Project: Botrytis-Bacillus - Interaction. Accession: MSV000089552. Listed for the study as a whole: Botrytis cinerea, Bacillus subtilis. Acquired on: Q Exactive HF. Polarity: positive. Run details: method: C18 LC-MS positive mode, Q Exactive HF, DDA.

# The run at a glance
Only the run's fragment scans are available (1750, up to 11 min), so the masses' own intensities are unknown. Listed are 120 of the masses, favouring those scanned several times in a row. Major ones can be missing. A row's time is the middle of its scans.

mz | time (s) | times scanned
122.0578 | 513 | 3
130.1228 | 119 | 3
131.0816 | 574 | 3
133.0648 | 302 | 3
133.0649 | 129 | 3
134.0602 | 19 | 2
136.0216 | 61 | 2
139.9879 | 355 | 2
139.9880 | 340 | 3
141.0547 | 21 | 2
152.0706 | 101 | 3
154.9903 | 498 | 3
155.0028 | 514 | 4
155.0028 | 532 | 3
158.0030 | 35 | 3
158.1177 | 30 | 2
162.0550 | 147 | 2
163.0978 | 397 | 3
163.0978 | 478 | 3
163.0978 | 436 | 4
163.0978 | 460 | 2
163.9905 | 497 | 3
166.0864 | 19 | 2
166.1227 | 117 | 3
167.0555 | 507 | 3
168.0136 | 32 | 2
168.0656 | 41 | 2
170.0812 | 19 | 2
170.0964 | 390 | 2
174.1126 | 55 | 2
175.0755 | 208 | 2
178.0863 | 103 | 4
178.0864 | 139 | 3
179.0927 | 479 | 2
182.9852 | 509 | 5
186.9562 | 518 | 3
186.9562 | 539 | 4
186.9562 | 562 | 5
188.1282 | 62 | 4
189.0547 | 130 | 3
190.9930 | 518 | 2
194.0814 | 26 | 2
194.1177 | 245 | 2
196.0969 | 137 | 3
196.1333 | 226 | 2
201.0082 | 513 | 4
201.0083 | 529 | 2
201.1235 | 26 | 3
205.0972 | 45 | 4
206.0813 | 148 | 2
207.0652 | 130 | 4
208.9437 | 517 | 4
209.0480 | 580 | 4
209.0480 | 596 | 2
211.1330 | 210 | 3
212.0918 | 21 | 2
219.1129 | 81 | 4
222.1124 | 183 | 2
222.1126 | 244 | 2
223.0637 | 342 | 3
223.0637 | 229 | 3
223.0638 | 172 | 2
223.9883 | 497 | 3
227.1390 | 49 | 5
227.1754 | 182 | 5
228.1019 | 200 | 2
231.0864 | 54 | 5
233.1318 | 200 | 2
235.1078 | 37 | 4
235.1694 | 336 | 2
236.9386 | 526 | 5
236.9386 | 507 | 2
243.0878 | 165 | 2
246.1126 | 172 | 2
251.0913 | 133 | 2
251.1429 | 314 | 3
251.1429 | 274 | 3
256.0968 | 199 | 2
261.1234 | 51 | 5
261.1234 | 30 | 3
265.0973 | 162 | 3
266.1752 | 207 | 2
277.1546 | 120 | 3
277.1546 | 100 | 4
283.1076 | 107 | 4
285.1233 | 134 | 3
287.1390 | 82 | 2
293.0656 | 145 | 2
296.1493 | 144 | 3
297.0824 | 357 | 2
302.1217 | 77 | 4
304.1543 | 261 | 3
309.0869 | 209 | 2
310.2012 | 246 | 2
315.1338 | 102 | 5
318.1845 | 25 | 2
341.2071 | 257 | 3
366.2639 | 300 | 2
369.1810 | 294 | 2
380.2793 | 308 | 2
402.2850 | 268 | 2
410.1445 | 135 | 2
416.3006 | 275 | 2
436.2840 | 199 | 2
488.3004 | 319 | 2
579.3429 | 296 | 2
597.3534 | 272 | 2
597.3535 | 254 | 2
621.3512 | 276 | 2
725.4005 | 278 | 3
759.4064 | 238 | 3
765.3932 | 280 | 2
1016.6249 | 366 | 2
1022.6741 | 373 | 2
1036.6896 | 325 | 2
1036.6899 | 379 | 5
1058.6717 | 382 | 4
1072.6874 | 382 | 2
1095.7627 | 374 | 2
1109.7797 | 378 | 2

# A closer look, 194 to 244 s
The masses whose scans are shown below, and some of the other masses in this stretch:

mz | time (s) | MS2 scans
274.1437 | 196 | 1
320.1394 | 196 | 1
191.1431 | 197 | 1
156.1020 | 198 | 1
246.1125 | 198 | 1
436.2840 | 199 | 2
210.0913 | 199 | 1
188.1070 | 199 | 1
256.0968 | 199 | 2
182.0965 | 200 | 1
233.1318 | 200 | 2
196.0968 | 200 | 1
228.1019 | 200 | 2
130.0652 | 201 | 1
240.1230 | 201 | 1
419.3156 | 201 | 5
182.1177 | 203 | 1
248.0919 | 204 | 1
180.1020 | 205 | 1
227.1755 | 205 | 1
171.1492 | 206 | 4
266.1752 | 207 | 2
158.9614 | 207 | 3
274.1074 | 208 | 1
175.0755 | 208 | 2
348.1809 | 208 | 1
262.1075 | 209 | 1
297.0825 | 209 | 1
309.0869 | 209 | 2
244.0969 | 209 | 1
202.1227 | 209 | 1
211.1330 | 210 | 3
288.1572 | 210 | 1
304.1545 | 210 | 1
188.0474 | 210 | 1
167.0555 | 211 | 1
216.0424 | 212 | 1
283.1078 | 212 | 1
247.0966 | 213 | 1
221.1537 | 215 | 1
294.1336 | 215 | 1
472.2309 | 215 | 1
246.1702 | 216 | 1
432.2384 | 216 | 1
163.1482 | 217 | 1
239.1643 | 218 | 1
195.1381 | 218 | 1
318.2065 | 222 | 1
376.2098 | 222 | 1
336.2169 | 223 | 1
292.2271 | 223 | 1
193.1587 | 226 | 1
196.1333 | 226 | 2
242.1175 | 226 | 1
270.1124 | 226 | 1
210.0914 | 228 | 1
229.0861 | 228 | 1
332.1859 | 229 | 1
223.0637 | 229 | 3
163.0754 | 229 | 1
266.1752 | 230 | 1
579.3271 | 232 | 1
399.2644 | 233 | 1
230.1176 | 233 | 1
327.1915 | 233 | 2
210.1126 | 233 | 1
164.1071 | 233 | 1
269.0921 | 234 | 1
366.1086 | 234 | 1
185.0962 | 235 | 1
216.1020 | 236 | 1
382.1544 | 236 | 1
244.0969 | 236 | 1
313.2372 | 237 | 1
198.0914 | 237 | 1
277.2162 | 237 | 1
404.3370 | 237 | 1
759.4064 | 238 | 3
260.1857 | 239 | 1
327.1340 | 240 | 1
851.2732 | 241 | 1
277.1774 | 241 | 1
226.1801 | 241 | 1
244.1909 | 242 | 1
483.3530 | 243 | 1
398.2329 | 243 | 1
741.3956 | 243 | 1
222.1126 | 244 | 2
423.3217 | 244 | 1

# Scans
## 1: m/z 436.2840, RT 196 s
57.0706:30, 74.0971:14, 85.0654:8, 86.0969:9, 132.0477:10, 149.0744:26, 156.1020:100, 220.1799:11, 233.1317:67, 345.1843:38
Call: Small ions: 156.1020 C8H14NO2+, 86.0969 C5H12N+, 85.0654 C5H9O+.

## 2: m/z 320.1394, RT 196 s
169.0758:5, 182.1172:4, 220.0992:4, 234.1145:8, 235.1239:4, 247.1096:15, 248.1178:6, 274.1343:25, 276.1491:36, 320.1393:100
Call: Composition C19H18N3O2+; not identified further. Confidence 0.99.
Peak assignments: 320.1393 = C19H18N3O2+ (precursor) | 276.1491 = C18H18N3+ loss of CO2 | 274.1343 = C18H16N3+ loss of CH2O2 | 248.1178 = C16H14N3+ loss of C3H4O2 | 235.1239 = C16H15N2+ loss of C3H3NO2 | 220.0992 = C15H12N2+• | 169.0758 = C11H9N2+ loss of C8H9NO2

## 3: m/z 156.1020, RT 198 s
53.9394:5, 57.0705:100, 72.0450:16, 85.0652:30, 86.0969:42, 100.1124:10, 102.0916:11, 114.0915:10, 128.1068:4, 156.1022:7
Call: Composition C8H14NO2+; not identified further. Possibly formed in the source. Confidence 1.00.
Peak assignments: 156.1022 = C8H14NO2+ (precursor) | 114.0915 = C6H12NO+ loss of C2H2O | 102.0916 = C5H12NO+ loss of C3H2O | 100.1124 = C6H14N+ loss of C2O2 | 86.0969 = C5H12N+ loss of C3H2O2 | 85.0652 = C5H9O+ loss of C3H5NO | 72.0450 = C3H6NO+ loss of C5H8O | 57.0705 = C4H9+ loss of C4H5NO2

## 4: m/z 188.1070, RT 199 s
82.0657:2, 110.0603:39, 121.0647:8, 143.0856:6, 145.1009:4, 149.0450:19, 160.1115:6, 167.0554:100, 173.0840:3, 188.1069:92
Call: Composition C12H14NO+; not identified further. This scan alone may not settle the call.

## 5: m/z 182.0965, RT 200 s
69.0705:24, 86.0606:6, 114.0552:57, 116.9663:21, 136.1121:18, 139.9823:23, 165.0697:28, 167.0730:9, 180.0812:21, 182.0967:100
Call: Composition C13H12N+; not identified further.

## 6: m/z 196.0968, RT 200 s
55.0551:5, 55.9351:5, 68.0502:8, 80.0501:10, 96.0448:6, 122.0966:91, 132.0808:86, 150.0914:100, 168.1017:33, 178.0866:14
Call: [M+H]+ of C10H13NO3; best candidate, uncertain: 2-(2-formylpyrrol-1-yl)-3-methylbutanoic acid, CC(C)C(C(=O)O)n1cccc1C=O. Confidence 0.56.
Candidates for C10H13NO3 [M+H]+, with the chance of each: 2-(2-formylpyrrol-1-yl)-3-methylbutanoic acid, CC(C)C(C(=O)O)n1cccc1C=O: 0.56 | 5-formyl-4-(2-methylpropyl)-1H-pyrrole-3-carboxylic acid, CC(C)Cc1c(C(=O)O)c[nH]c1C=O: 0.04 | 3-tert-butyl-4-formyl-1H-pyrrole-2-carboxylic acid, CC(C)(C)c1c(C=O)c[nH]c1C(=O)O: 0.03 | not listed: 0.37
Peak assignments: 178.0866 = C10H12NO2+ loss of H2O | 168.1017 = C9H14NO2+ loss of CO | 150.0914 = C9H12NO+ loss of CH2O2 | 132.0808 = C9H10N+ loss of CH2O2 + H2O | 122.0966 = C8H12N+ loss of C2H2O3 | 96.0448 = C5H6NO+ loss of C5H8O2 | 80.0501 = C5H6N+ loss of C5H8O3 | 68.0502 = C4H6N+ loss of C6H8O3 | 55.0551 = C4H7+ loss of C6H7NO3

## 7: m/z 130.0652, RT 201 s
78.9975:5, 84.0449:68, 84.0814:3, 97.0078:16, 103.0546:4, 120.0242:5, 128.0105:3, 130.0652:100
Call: Tentative composition C9H8N+.

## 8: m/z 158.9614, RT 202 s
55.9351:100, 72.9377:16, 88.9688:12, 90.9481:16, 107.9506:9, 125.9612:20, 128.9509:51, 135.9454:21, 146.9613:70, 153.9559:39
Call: Likely salt cluster ion. Confidence 0.80.

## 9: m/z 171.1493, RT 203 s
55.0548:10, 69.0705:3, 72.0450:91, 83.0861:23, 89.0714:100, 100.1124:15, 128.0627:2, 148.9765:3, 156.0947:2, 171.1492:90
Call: C9H19N2O+; most likely C9H18N2O as [M+H]+. No structure assigned. Confidence 0.89.
Candidates for C9H18N2O [M+H]+, with the chance of each: 3-Cyclohexyl-1,1-dimethylurea, CN(C)C(=O)NC1CCCCC1: 0.28 | not listed: 0.72
Peak assignments: 171.1492 = C9H19N2O+ (precursor) | 100.1124 = C6H14N+ loss of C3H5NO | 89.0714 = C3H9N2O+ loss of C6H10 | 83.0861 = C6H11+ loss of C3H8N2O | 72.0450 = C3H6NO+ loss of C6H13N | 55.0548 = C4H7+ loss of C5H12N2O

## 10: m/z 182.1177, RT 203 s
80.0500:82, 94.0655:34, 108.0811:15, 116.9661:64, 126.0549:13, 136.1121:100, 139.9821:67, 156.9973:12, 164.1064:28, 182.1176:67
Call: C10H16NO2+; most likely C10H15NO2 as [M+H]+. No structure assigned. Confidence 0.86.
Peak assignments: 182.1176 = C10H16NO2+ (precursor) | 164.1064 = C10H14NO+ loss of H2O | 136.1121 = C9H14N+ loss of CH2O2 | 126.0549 = C6H8NO2+ loss of C4H8 | 108.0811 = C7H10N+ loss of C3H6O2 | 94.0655 = C6H8N+ loss of C4H8O2 | 80.0500 = C5H6N+ loss of C5H10O2

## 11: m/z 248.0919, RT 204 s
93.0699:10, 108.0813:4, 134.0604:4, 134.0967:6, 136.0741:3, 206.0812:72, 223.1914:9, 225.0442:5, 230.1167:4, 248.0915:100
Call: Composition C13H14NO4+; not identified further. This scan alone may not settle the call. Confidence 0.98.
Peak assignments: 248.0915 = C13H14NO4+ (precursor) | 206.0812 = C11H12NO3+ loss of C2H2O | 134.0967 = C9H12N+ loss of C4H2O4 | 134.0604 = C8H8NO+ loss of C5H6O3 | 108.0813 = C7H10N+ loss of C6H4O4 | 93.0699 = C7H9+ loss of C6H5NO4

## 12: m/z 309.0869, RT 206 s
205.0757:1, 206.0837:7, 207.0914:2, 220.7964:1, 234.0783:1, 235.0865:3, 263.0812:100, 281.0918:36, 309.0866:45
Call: Likely Flazin, O=C(O)c1cc2c([nH]c3ccccc32)c(-c2ccc(CO)o2)n1 (C17H12N2O4, [M+H]+). Confidence 0.76.
Candidates for C17H12N2O4 [M+H]+, with the chance of each: Flazin, O=C(O)c1cc2c([nH]c3ccccc32)c(-c2ccc(CO)o2)n1: 0.76 | not listed: 0.24
Peak assignments: 309.0866 = C17H13N2O4+ (precursor) | 281.0918 = C16H13N2O3+ loss of CO | 263.0812 = C16H11N2O2+ loss of CH2O2

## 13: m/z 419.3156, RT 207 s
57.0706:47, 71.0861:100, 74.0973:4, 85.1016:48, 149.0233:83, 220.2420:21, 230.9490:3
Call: C26H43O4+; most likely C26H42O4 as [M+H]+. No structure assigned. Confidence 0.97. Class: Benzene and substituted derivatives.
Peak assignments: 149.0233 = C8H5O3+ | 85.1016 = C6H13+ | 71.0861 = C5H11+ | 57.0706 = C4H9+

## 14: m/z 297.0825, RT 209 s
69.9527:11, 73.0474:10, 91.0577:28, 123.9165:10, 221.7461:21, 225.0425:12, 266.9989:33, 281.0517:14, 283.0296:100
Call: Reads as iron adduct ion (FeC10H25O4S+). Confidence 0.68.

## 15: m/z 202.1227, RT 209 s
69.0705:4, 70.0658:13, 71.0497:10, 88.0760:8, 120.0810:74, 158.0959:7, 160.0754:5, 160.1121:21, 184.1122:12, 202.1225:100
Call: Composition C13H16NO+; not identified further. Confidence 1.00.
Peak assignments: 202.1225 = C13H16NO+ (precursor) | 184.1122 = C13H14N+ loss of H2O | 160.1121 = C11H14N+ loss of C2H2O | 160.0754 = C10H10NO+ loss of C3H6 | 158.0959 = C11H12N+ loss of C2H4O | 120.0810 = C8H10N+ loss of C5H6O | 88.0760 = C4H10NO+ loss of C9H6 | 71.0497 = C4H7O+ loss of C9H9N | 70.0658 = C4H8N+ loss of C9H8O | 69.0705 = C5H9+ loss of C8H7NO

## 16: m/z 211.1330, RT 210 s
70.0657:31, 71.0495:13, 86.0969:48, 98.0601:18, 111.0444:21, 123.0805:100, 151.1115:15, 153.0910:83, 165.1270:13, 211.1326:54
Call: Losses from the precursor: CH2O2 to 165.1270, C2H4O2 to 151.1115. Small ions: 123.0805 C8H11O+, 111.0444 C6H7O2+, 86.0969 C5H12N+, 71.0495 C4H7O+. Possible markers: 86.0969 (leucine or isoleucine immonium).

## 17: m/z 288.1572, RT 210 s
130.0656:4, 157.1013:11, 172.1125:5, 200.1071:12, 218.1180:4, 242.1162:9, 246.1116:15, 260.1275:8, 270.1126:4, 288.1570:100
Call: Tentative composition C15H23NNaO3+. This scan alone may not settle the call. Confidence 0.69.
Candidates for C15H23NO3 [M+Na]+, with the chance of each: N-methyl-1-(3,4,5-trimethoxyphenyl)pent-4-en-2-amine, C=CCC(Cc1cc(OC)c(OC)c(OC)c1)NC: 0.27 | not listed: 0.73
Peak assignments: 288.1570 = C15H23NNaO3+ (precursor) | 242.1162 = C13H17NNaO2+ loss of C2H6O | 218.1180 = C13H16NO2+ | 200.1071 = C13H14NO+ | 172.1125 = C12H14N+ | 157.1013 = C12H13+ | 130.0656 = C9H8N+

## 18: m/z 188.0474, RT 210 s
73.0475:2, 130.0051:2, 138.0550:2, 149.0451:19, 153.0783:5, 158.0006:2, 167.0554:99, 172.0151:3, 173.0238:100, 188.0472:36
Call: Composition C8H11ClNO2+; not identified further. Possibly formed in the source.

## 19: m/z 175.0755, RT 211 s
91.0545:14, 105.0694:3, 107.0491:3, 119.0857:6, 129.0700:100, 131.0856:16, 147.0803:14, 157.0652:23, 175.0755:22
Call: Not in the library, but it fragments like 5-Methylmellein (Cc1ccc(O)c2c1CC(C)OC2=O) offset by -18.0106 = -H2O. Ion formula C11H11O2+. Suggests water lost: an anhydro form, or an in-source dehydration ion of the same compound. The scaffold is a hypothesis.
Peak assignments: 175.0755 = C11H11O2+ (precursor) | 157.0652 = C11H9O+ loss of H2O | 147.0803 = C10H11O+ loss of CO | 129.0700 = C10H9+ loss of CH2O2 | 119.0857 = C9H11+ loss of C2O2 | 107.0491 = C7H7O+ loss of C4H4O | 105.0694 = C8H9+ loss of C3H2O2 | 91.0545 = C7H7+ loss of C4H4O2

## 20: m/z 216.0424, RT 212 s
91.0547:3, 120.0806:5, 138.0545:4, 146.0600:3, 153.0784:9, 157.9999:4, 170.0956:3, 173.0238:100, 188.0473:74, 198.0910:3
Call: Tentatively N-(4-chloro-2,5-dimethoxyphenyl)formamide, COc1cc(NC=O)c(OC)cc1Cl or a related isomer (C9H10ClNO3, [M+H]+). Confidence 0.50.
Candidates for C9H10ClNO3 [M+H]+, with the chance of each: N-(4-chloro-2,5-dimethoxyphenyl)formamide, COc1cc(NC=O)c(OC)cc1Cl: 0.34 | not listed: 0.66
Peak assignments: 188.0473 = C8H11ClNO2+ loss of CO | 173.0238 = C7H8ClNO2+• | 120.0806 = C8H10N+ loss of CHClO3

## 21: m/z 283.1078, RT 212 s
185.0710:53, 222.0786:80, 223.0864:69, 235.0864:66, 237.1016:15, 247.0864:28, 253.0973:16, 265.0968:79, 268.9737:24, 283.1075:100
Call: C16H15N2O3+; most likely C16H14N2O3 as [M+H]+. No structure assigned. Confidence 0.88.
Candidates, with the chance of each: O=C(CO)CCC(=O)c1nccc2c1[nH]c1ccccc12 as [M+H]+ (in silico): 0.13 | 3,4,5-trihydroxy-1-(9H-pyrido[3,4-b]indol-1-yl)pentan-1-one, O=C(CC(O)C(O)CO)c1nccc2c1[nH]c1ccccc12 as [M+H-H2O]+: 0.07 | OCC(O)C1C=C(O)c2nccc3c4ccccc4n1c23 as [M+H]+ (in silico): 0.03 | not listed: 0.77
Peak assignments: 283.1075 = C16H15N2O3+ (precursor) | 265.0968 = C16H13N2O2+ loss of H2O | 253.0973 = C15H13N2O2+ loss of CH2O | 247.0864 = C16H11N2O+ loss of 2 H2O | 235.0864 = C15H11N2O+ loss of CH4O2 | 223.0864 = C14H11N2O+ loss of C2H4O2 | 222.0786 = C14H10N2O+• | 185.0710 = C11H9N2O+ loss of C5H6O2

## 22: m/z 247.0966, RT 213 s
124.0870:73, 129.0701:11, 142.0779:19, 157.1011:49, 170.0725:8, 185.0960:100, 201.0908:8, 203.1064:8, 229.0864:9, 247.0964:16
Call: Composition C14H15O4+; not identified further. Confidence 1.00.
Peak assignments: 247.0964 = C14H15O4+ (precursor) | 229.0864 = C14H13O3+ loss of H2O | 203.1064 = C13H15O2+ loss of CO2 | 201.0908 = C13H13O2+ loss of CH2O2 | 185.0960 = C13H13O+ loss of CH2O3 | 157.1011 = C12H13+ loss of C2H2O4 | 142.0779 = C11H10+• | 129.0701 = C10H9+ loss of C4H6O4

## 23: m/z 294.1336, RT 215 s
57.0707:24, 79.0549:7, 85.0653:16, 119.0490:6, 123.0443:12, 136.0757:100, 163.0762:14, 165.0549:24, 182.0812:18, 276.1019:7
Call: C15H20NO5+; most likely C15H19NO5 as [M+H]+. No structure assigned. Confidence 0.97. Class: Carboxylic acids and derivatives.
Peak assignments: 182.0812 = C9H12NO3+ loss of C6H8O2 | 165.0549 = C9H9O3+ loss of C6H11NO2 | 163.0762 = C10H11O2+ loss of C5H9NO3 | 136.0757 = C8H10NO+ loss of C7H10O4 | 123.0443 = C7H7O2+ loss of C8H13NO3 | 119.0490 = C8H7O+ loss of C7H13NO4 | 85.0653 = C5H9O+ | 79.0549 = C6H7+ | 57.0707 = C4H9+

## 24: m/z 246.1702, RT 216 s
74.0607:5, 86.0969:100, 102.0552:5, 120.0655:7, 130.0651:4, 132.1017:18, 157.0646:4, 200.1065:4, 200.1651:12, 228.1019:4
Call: Composition C12H24NO4+; not identified further. Confidence 1.00. Class: Carboxylic acids and derivatives.
Peak assignments: 200.1651 = C11H22NO2+ loss of CH2O2 | 132.1017 = C6H14NO2+ loss of C6H10O2 | 120.0655 = C4H10NO3+ loss of C8H14O | 102.0552 = C4H8NO2+ loss of C8H16O2 | 86.0969 = C5H12N+ loss of C7H12O4 | 74.0607 = C3H8NO+ loss of C9H16O3

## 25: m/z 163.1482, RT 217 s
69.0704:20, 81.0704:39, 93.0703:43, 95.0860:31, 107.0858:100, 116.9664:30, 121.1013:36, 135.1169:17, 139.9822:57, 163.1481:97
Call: Composition C12H19+; not identified further. Confidence 1.00.
Peak assignments: 163.1481 = C12H19+ (precursor) | 135.1169 = C10H15+ loss of C2H4 | 121.1013 = C9H13+ loss of C3H6 | 107.0858 = C8H11+ loss of C4H8 | 95.0860 = C7H11+ loss of C5H8 | 93.0703 = C7H9+ loss of C5H10 | 81.0704 = C6H9+ loss of C6H10 | 69.0704 = C5H9+ loss of C7H10

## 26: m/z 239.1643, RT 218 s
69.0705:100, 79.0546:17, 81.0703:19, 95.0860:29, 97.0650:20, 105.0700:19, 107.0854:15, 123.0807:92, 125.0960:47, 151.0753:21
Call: Composition C14H23O3+; not identified further. Confidence 1.00.
Peak assignments: 151.0753 = C9H11O2+ loss of C5H12O | 125.0960 = C8H13O+ loss of C6H10O2 | 123.0807 = C8H11O+ loss of C6H12O2 | 107.0854 = C8H11+ loss of C6H12O3 | 105.0700 = C8H9+ loss of C6H14O3 | 97.0650 = C6H9O+ loss of C8H14O2 | 95.0860 = C7H11+ loss of C7H12O3 | 81.0703 = C6H9+ loss of C8H14O3 | 79.0546 = C6H7+ loss of C8H16O3 | 69.0705 = C5H9+ loss of C9H14O3

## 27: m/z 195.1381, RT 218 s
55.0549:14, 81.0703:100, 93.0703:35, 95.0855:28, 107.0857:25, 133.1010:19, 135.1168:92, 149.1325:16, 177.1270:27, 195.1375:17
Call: Composition C12H19O2+; not identified further. Confidence 1.00.
Peak assignments: 195.1375 = C12H19O2+ (precursor) | 177.1270 = C12H17O+ loss of H2O | 149.1325 = C11H17+ loss of CH2O2 | 135.1168 = C10H15+ loss of C2H4O2 | 133.1010 = C10H13+ loss of C2H6O2 | 107.0857 = C8H11+ loss of C4H8O2 | 95.0855 = C7H11+ loss of C5H8O2 | 93.0703 = C7H9+ loss of C5H10O2 | 81.0703 = C6H9+ loss of C6H10O2 | 55.0549 = C4H7+ loss of C8H12O2

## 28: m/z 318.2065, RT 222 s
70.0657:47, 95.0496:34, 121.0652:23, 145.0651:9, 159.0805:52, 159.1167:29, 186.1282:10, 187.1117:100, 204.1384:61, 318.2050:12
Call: Composition C19H28NO3+; not identified further. Confidence 1.00.
Peak assignments: 318.2050 = C19H28NO3+ (precursor) | 204.1384 = C13H18NO+ loss of C6H10O2 | 187.1117 = C13H15O+ loss of C6H13NO2 | 186.1282 = C13H16N+ loss of C6H12O3 | 159.1167 = C12H15+ loss of C7H13NO3 | 159.0805 = C11H11O+ loss of C8H17NO2 | 145.0651 = C10H9O+ loss of C9H19NO2 | 121.0652 = C8H9O+ loss of C11H19NO2 | 95.0496 = C6H7O+ | 70.0657 = C4H8N+

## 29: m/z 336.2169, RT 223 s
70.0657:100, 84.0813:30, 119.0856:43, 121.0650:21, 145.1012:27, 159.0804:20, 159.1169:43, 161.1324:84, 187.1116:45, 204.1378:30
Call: Composition C19H30NO4+; not identified further. Confidence 0.99.
Peak assignments: 204.1378 = C13H18NO+ loss of C6H12O3 | 187.1116 = C13H15O+ loss of C6H15NO3 | 161.1324 = C12H17+ loss of C7H13NO4 | 159.1169 = C12H15+ loss of C7H15NO4 | 159.0804 = C11H11O+ loss of C8H19NO3 | 145.1012 = C11H13+ loss of C8H17NO4 | 121.0650 = C8H9O+ | 119.0856 = C9H11+ | 84.0813 = C5H10N+ | 70.0657 = C4H8N+

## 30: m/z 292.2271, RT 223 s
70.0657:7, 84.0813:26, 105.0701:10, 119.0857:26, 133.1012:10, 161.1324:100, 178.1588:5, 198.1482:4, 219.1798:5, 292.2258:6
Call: Composition C18H30NO2+; not identified further. Confidence 0.99.
Peak assignments: 292.2258 = C18H30NO2+ (precursor) | 178.1588 = C12H20N+ loss of C6H10O2 | 161.1324 = C12H17+ loss of C6H13NO2 | 133.1012 = C10H13+ loss of C8H17NO2 | 119.0857 = C9H11+ loss of C9H19NO2 | 105.0701 = C8H9+ loss of C10H21NO2 | 84.0813 = C5H10N+ | 70.0657 = C4H8N+

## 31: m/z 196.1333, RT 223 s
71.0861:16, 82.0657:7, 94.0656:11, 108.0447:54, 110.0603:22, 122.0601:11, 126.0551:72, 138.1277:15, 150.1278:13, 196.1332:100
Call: Composition C11H18NO2+; not identified further. Confidence 1.00.
Peak assignments: 196.1332 = C11H18NO2+ (precursor) | 150.1278 = C10H16N+ loss of CH2O2 | 138.1277 = C9H16N+ loss of C2H2O2 | 126.0551 = C6H8NO2+ loss of C5H10 | 122.0601 = C7H8NO+ loss of C4H10O | 110.0603 = C6H8NO+ loss of C5H10O | 108.0447 = C6H6NO+ loss of C5H12O | 94.0656 = C6H8N+ loss of C5H10O2 | 82.0657 = C5H8N+ loss of C6H10O2 | 71.0861 = C5H11+ loss of C6H7NO2

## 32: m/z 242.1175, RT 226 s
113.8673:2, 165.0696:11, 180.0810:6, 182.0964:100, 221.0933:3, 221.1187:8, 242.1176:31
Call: C15H16NO2+; most likely C15H15NO2 as [M+H]+. No structure assigned. Confidence 0.97.
Peak assignments: 242.1176 = C15H16NO2+ (precursor) | 182.0964 = C13H12N+ loss of C2H4O2 | 180.0810 = C13H10N+ loss of C2H6O2 | 165.0696 = C13H9+ loss of C2H7NO2

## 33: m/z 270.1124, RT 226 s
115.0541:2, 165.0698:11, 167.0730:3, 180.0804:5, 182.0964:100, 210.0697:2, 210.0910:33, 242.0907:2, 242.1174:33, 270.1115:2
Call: C16H16NO3+; most likely C16H15NO3 as [M+H]+. No structure assigned. Confidence 0.98.
Peak assignments: 270.1115 = C16H16NO3+ (precursor) | 242.1174 = C15H16NO2+ loss of CO | 210.0910 = C14H12NO+ loss of C2H4O2 | 182.0964 = C13H12N+ loss of C3H4O3 | 180.0804 = C13H10N+ loss of C3H6O3 | 165.0698 = C13H9+ loss of C3H7NO3

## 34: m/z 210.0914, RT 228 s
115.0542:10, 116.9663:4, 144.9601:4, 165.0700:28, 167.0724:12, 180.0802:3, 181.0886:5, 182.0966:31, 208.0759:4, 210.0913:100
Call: Composition C14H12NO+; not identified further. Confidence 1.00.
Peak assignments: 210.0913 = C14H12NO+ (precursor) | 182.0966 = C13H12N+ loss of CO | 181.0886 = C13H11N+• | 180.0802 = C13H10N+ loss of CH2O | 167.0724 = C12H9N+• | 165.0700 = C13H9+ loss of CH3NO | 115.0542 = C9H7+ loss of C5H5NO

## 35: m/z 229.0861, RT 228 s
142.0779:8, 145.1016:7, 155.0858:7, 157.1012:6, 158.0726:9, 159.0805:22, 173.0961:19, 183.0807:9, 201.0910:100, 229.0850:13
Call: Composition C14H13O3+; not identified further. Confidence 1.00.
Candidates, with the chance of each: trioxsalen, Cc1cc2cc3c(C)cc(=O)oc3c(C)c2o1 as [M+H]+: 0.27 | CC12CCCC(C=O)=C1C(=O)OC2c1ccoc1 as [M+H-H2O]+: 0.08 | Cc1c2c(cc3c1C(=O)C(C)(O)C3)COC(=O)C2 as [M+H-H2O]+: 0.06 | Cc1c2c(cc3c1C(=O)C(C)(O)C3)C(=O)OCC2 as [M+H-H2O]+: 0.04 | not listed: 0.55
Peak assignments: 229.0850 = C14H13O3+ (precursor) | 201.0910 = C13H13O2+ loss of CO | 183.0807 = C13H11O+ loss of CH2O2 | 173.0961 = C12H13O+ loss of C2O2 | 159.0805 = C11H11O+ loss of C3H2O2 | 157.1012 = C12H13+ loss of C2O3 | 155.0858 = C12H11+ loss of C2H2O3 | 145.1016 = C11H13+ loss of C3O3

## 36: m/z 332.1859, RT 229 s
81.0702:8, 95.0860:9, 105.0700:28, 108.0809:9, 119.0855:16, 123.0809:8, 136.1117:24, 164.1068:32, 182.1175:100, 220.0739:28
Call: Composition C19H26NO4+; not identified further. Confidence 1.00.
Peak assignments: 220.0739 = C12H12O4+• | 182.1175 = C10H16NO2+ loss of C9H10O2 | 164.1068 = C10H14NO+ loss of C9H12O3 | 136.1117 = C9H14N+ loss of C10H12O4 | 123.0809 = C8H11O+ | 119.0855 = C9H11+ | 108.0809 = C7H10N+ | 105.0700 = C8H9+ | 95.0860 = C7H11+ | 81.0702 = C6H9+

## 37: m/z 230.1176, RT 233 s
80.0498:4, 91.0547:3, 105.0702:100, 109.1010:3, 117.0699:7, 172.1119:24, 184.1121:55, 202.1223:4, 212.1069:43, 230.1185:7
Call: C14H16NO2+; most likely C14H15NO2 as [M+H]+. No structure assigned. Confidence 0.99.
Peak assignments: 230.1185 = C14H16NO2+ (precursor) | 212.1069 = C14H14NO+ loss of H2O | 184.1121 = C13H14N+ loss of CH2O2 | 172.1119 = C12H14N+ loss of C2H2O2 | 117.0699 = C9H9+ loss of C5H7NO2 | 105.0702 = C8H9+ loss of C6H7NO2

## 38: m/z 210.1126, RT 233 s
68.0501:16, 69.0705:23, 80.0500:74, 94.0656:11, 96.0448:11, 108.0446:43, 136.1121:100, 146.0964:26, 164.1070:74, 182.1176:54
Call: C11H16NO3+; most likely C11H15NO3 as [M+H]+. No structure assigned. Confidence 1.00. Class: Carboxylic acids and derivatives.
Candidates for C11H15NO3 [M+H]+, with the chance of each: 2-(2-formylpyrrol-1-yl)-4-methylpentanoic acid, CC(C)CC(C(=O)O)n1cccc1C=O: 0.24 | 2-(2-formylpyrrol-1-yl)-3-methylpentanoic acid, CCC(C)C(C(=O)O)n1cccc1C=O: 0.15 | 6-(5-formyl-1H-pyrrol-2-yl)hexanoic acid, O=Cc1ccc(CCCCCC(=O)O)[nH]1: 0.05 | not listed: 0.56
Peak assignments: 182.1176 = C10H16NO2+ loss of CO | 164.1070 = C10H14NO+ loss of CH2O2 | 146.0964 = C10H12N+ loss of CH2O2 + H2O | 136.1121 = C9H14N+ loss of C2H2O3 | 108.0446 = C6H6NO+ loss of C5H10O2 | 96.0448 = C5H6NO+ loss of C6H10O2 | 94.0656 = C6H8N+ loss of C5H8O3 | 80.0500 = C5H6N+ loss of C6H10O3 | 69.0705 = C5H9+ loss of C6H7NO3 | 68.0501 = C4H6N+ loss of C7H10O3

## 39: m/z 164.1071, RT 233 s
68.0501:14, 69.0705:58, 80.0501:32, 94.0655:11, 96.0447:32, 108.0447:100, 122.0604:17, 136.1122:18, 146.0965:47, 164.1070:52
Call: Composition C10H14NO+; not identified further. Possibly formed in the source. Confidence 1.00.
Peak assignments: 164.1070 = C10H14NO+ (precursor) | 146.0965 = C10H12N+ loss of H2O | 136.1122 = C9H14N+ loss of CO | 122.0604 = C7H8NO+ loss of C3H6 | 108.0447 = C6H6NO+ loss of C4H8 | 96.0447 = C5H6NO+ loss of C5H8 | 94.0655 = C6H8N+ loss of C4H6O | 80.0501 = C5H6N+ loss of C5H8O | 69.0705 = C5H9+ loss of C5H5NO | 68.0501 = C4H6N+ loss of C6H8O

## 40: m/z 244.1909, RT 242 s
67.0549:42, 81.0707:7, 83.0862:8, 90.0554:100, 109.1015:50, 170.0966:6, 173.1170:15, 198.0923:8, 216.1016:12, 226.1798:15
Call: Tentatively the lipid FA 10:0 amide of alanine (C13H25NO3, [M+H]+). Confidence 0.53.
Peak assignments: 226.1798 = C13H24NO2+ loss of H2O | 173.1170 = C9H17O3+ loss of C4H9N | 109.1015 = C8H13+ loss of C5H13NO3 | 90.0554 = C3H8NO2+ loss of C10H18O | 83.0862 = C6H11+ loss of C7H15NO3 | 81.0707 = C6H9+ loss of C7H17NO3 | 67.0549 = C5H7+ loss of C8H19NO3

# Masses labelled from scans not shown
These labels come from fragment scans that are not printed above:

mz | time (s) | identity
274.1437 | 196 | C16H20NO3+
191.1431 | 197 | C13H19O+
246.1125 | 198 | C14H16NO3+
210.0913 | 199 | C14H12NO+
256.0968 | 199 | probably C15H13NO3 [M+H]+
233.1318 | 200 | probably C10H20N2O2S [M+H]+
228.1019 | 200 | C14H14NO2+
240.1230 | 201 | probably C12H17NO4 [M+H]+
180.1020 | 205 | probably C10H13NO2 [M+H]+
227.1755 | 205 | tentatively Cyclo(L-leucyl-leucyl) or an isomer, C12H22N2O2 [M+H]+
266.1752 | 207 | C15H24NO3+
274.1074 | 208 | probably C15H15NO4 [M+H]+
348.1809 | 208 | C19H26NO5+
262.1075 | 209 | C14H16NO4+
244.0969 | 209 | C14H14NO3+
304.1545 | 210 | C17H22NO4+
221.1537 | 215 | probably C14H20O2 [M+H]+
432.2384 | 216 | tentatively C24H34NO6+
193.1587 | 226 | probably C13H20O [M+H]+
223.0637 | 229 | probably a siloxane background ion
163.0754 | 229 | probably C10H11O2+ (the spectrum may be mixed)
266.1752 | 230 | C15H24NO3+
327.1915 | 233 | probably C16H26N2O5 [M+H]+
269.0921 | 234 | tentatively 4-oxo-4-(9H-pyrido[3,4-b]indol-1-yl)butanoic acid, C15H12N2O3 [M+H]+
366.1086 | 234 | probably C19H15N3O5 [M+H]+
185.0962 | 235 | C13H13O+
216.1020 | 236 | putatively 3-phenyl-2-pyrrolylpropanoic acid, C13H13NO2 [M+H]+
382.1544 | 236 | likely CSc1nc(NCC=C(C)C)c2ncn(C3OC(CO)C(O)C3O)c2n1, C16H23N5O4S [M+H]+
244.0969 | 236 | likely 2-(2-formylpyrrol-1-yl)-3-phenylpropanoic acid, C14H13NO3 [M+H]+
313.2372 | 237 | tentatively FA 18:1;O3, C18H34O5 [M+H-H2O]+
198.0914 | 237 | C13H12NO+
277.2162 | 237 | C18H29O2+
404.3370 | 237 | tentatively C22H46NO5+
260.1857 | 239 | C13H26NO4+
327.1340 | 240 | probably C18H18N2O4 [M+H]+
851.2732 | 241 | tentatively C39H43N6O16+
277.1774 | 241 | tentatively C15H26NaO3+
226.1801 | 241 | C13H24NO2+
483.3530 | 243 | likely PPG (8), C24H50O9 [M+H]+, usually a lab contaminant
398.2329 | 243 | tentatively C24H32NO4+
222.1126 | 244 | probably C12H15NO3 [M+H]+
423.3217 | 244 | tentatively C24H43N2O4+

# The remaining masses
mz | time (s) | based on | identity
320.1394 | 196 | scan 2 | C19H18N3O2+
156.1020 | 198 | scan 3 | C8H14NO2+
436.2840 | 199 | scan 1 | unlabelled
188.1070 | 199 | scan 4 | probably C12H14NO+
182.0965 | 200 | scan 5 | probably C13H12N+
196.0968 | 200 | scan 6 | tentatively 2-(2-formylpyrrol-1-yl)-3-methylbutanoic acid, C10H13NO3 [M+H]+
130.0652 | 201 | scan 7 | tentatively C9H8N+
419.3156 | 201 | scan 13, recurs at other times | probably C26H42O4 [M+H]+ (perhaps background, or a peak's tail)
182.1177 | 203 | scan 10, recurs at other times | probably C10H15NO2 [M+H]+ (perhaps background, or a peak's tail)
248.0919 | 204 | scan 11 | probably C13H14NO4+
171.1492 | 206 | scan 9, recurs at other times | probably C9H18N2O [M+H]+ (perhaps background, or a peak's tail)
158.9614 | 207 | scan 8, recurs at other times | probably a salt cluster ion (perhaps background, or a peak's tail)
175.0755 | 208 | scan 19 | C11H11O2+
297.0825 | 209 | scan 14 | probably an iron adduct ion
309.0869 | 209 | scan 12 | likely Flazin, C17H12N2O4 [M+H]+
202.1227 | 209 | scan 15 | C13H16NO+
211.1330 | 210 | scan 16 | unlabelled
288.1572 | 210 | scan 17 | tentatively C15H23NNaO3+
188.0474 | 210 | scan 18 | probably C8H11ClNO2+
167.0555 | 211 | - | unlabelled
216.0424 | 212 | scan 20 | tentatively N-(4-chloro-2,5-dimethoxyphenyl)formamide or an isomer, C9H10ClNO3 [M+H]+
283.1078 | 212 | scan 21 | probably C16H14N2O3 [M+H]+
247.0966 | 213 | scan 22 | C14H15O4+
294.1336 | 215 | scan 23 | probably C15H19NO5 [M+H]+
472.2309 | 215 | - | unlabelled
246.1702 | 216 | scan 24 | C12H24NO4+
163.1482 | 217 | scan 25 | C12H19+
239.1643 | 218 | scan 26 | C14H23O3+
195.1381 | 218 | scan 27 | C12H19O2+
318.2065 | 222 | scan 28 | C19H28NO3+
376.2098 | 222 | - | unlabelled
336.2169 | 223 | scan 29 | C19H30NO4+
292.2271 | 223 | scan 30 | C18H30NO2+
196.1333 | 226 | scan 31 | C11H18NO2+
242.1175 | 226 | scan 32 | probably C15H15NO2 [M+H]+
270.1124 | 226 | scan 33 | probably C16H15NO3 [M+H]+
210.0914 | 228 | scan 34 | C14H12NO+
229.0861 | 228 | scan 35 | C14H13O3+
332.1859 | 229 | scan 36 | C19H26NO4+
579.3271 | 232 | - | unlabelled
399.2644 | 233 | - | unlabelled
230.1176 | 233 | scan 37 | probably C14H15NO2 [M+H]+
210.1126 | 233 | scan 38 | probably C11H15NO3 [M+H]+
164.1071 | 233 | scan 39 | C10H14NO+
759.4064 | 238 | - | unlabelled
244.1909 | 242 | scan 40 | tentatively FA 10:0 amide of alanine, C13H25NO3 [M+H]+
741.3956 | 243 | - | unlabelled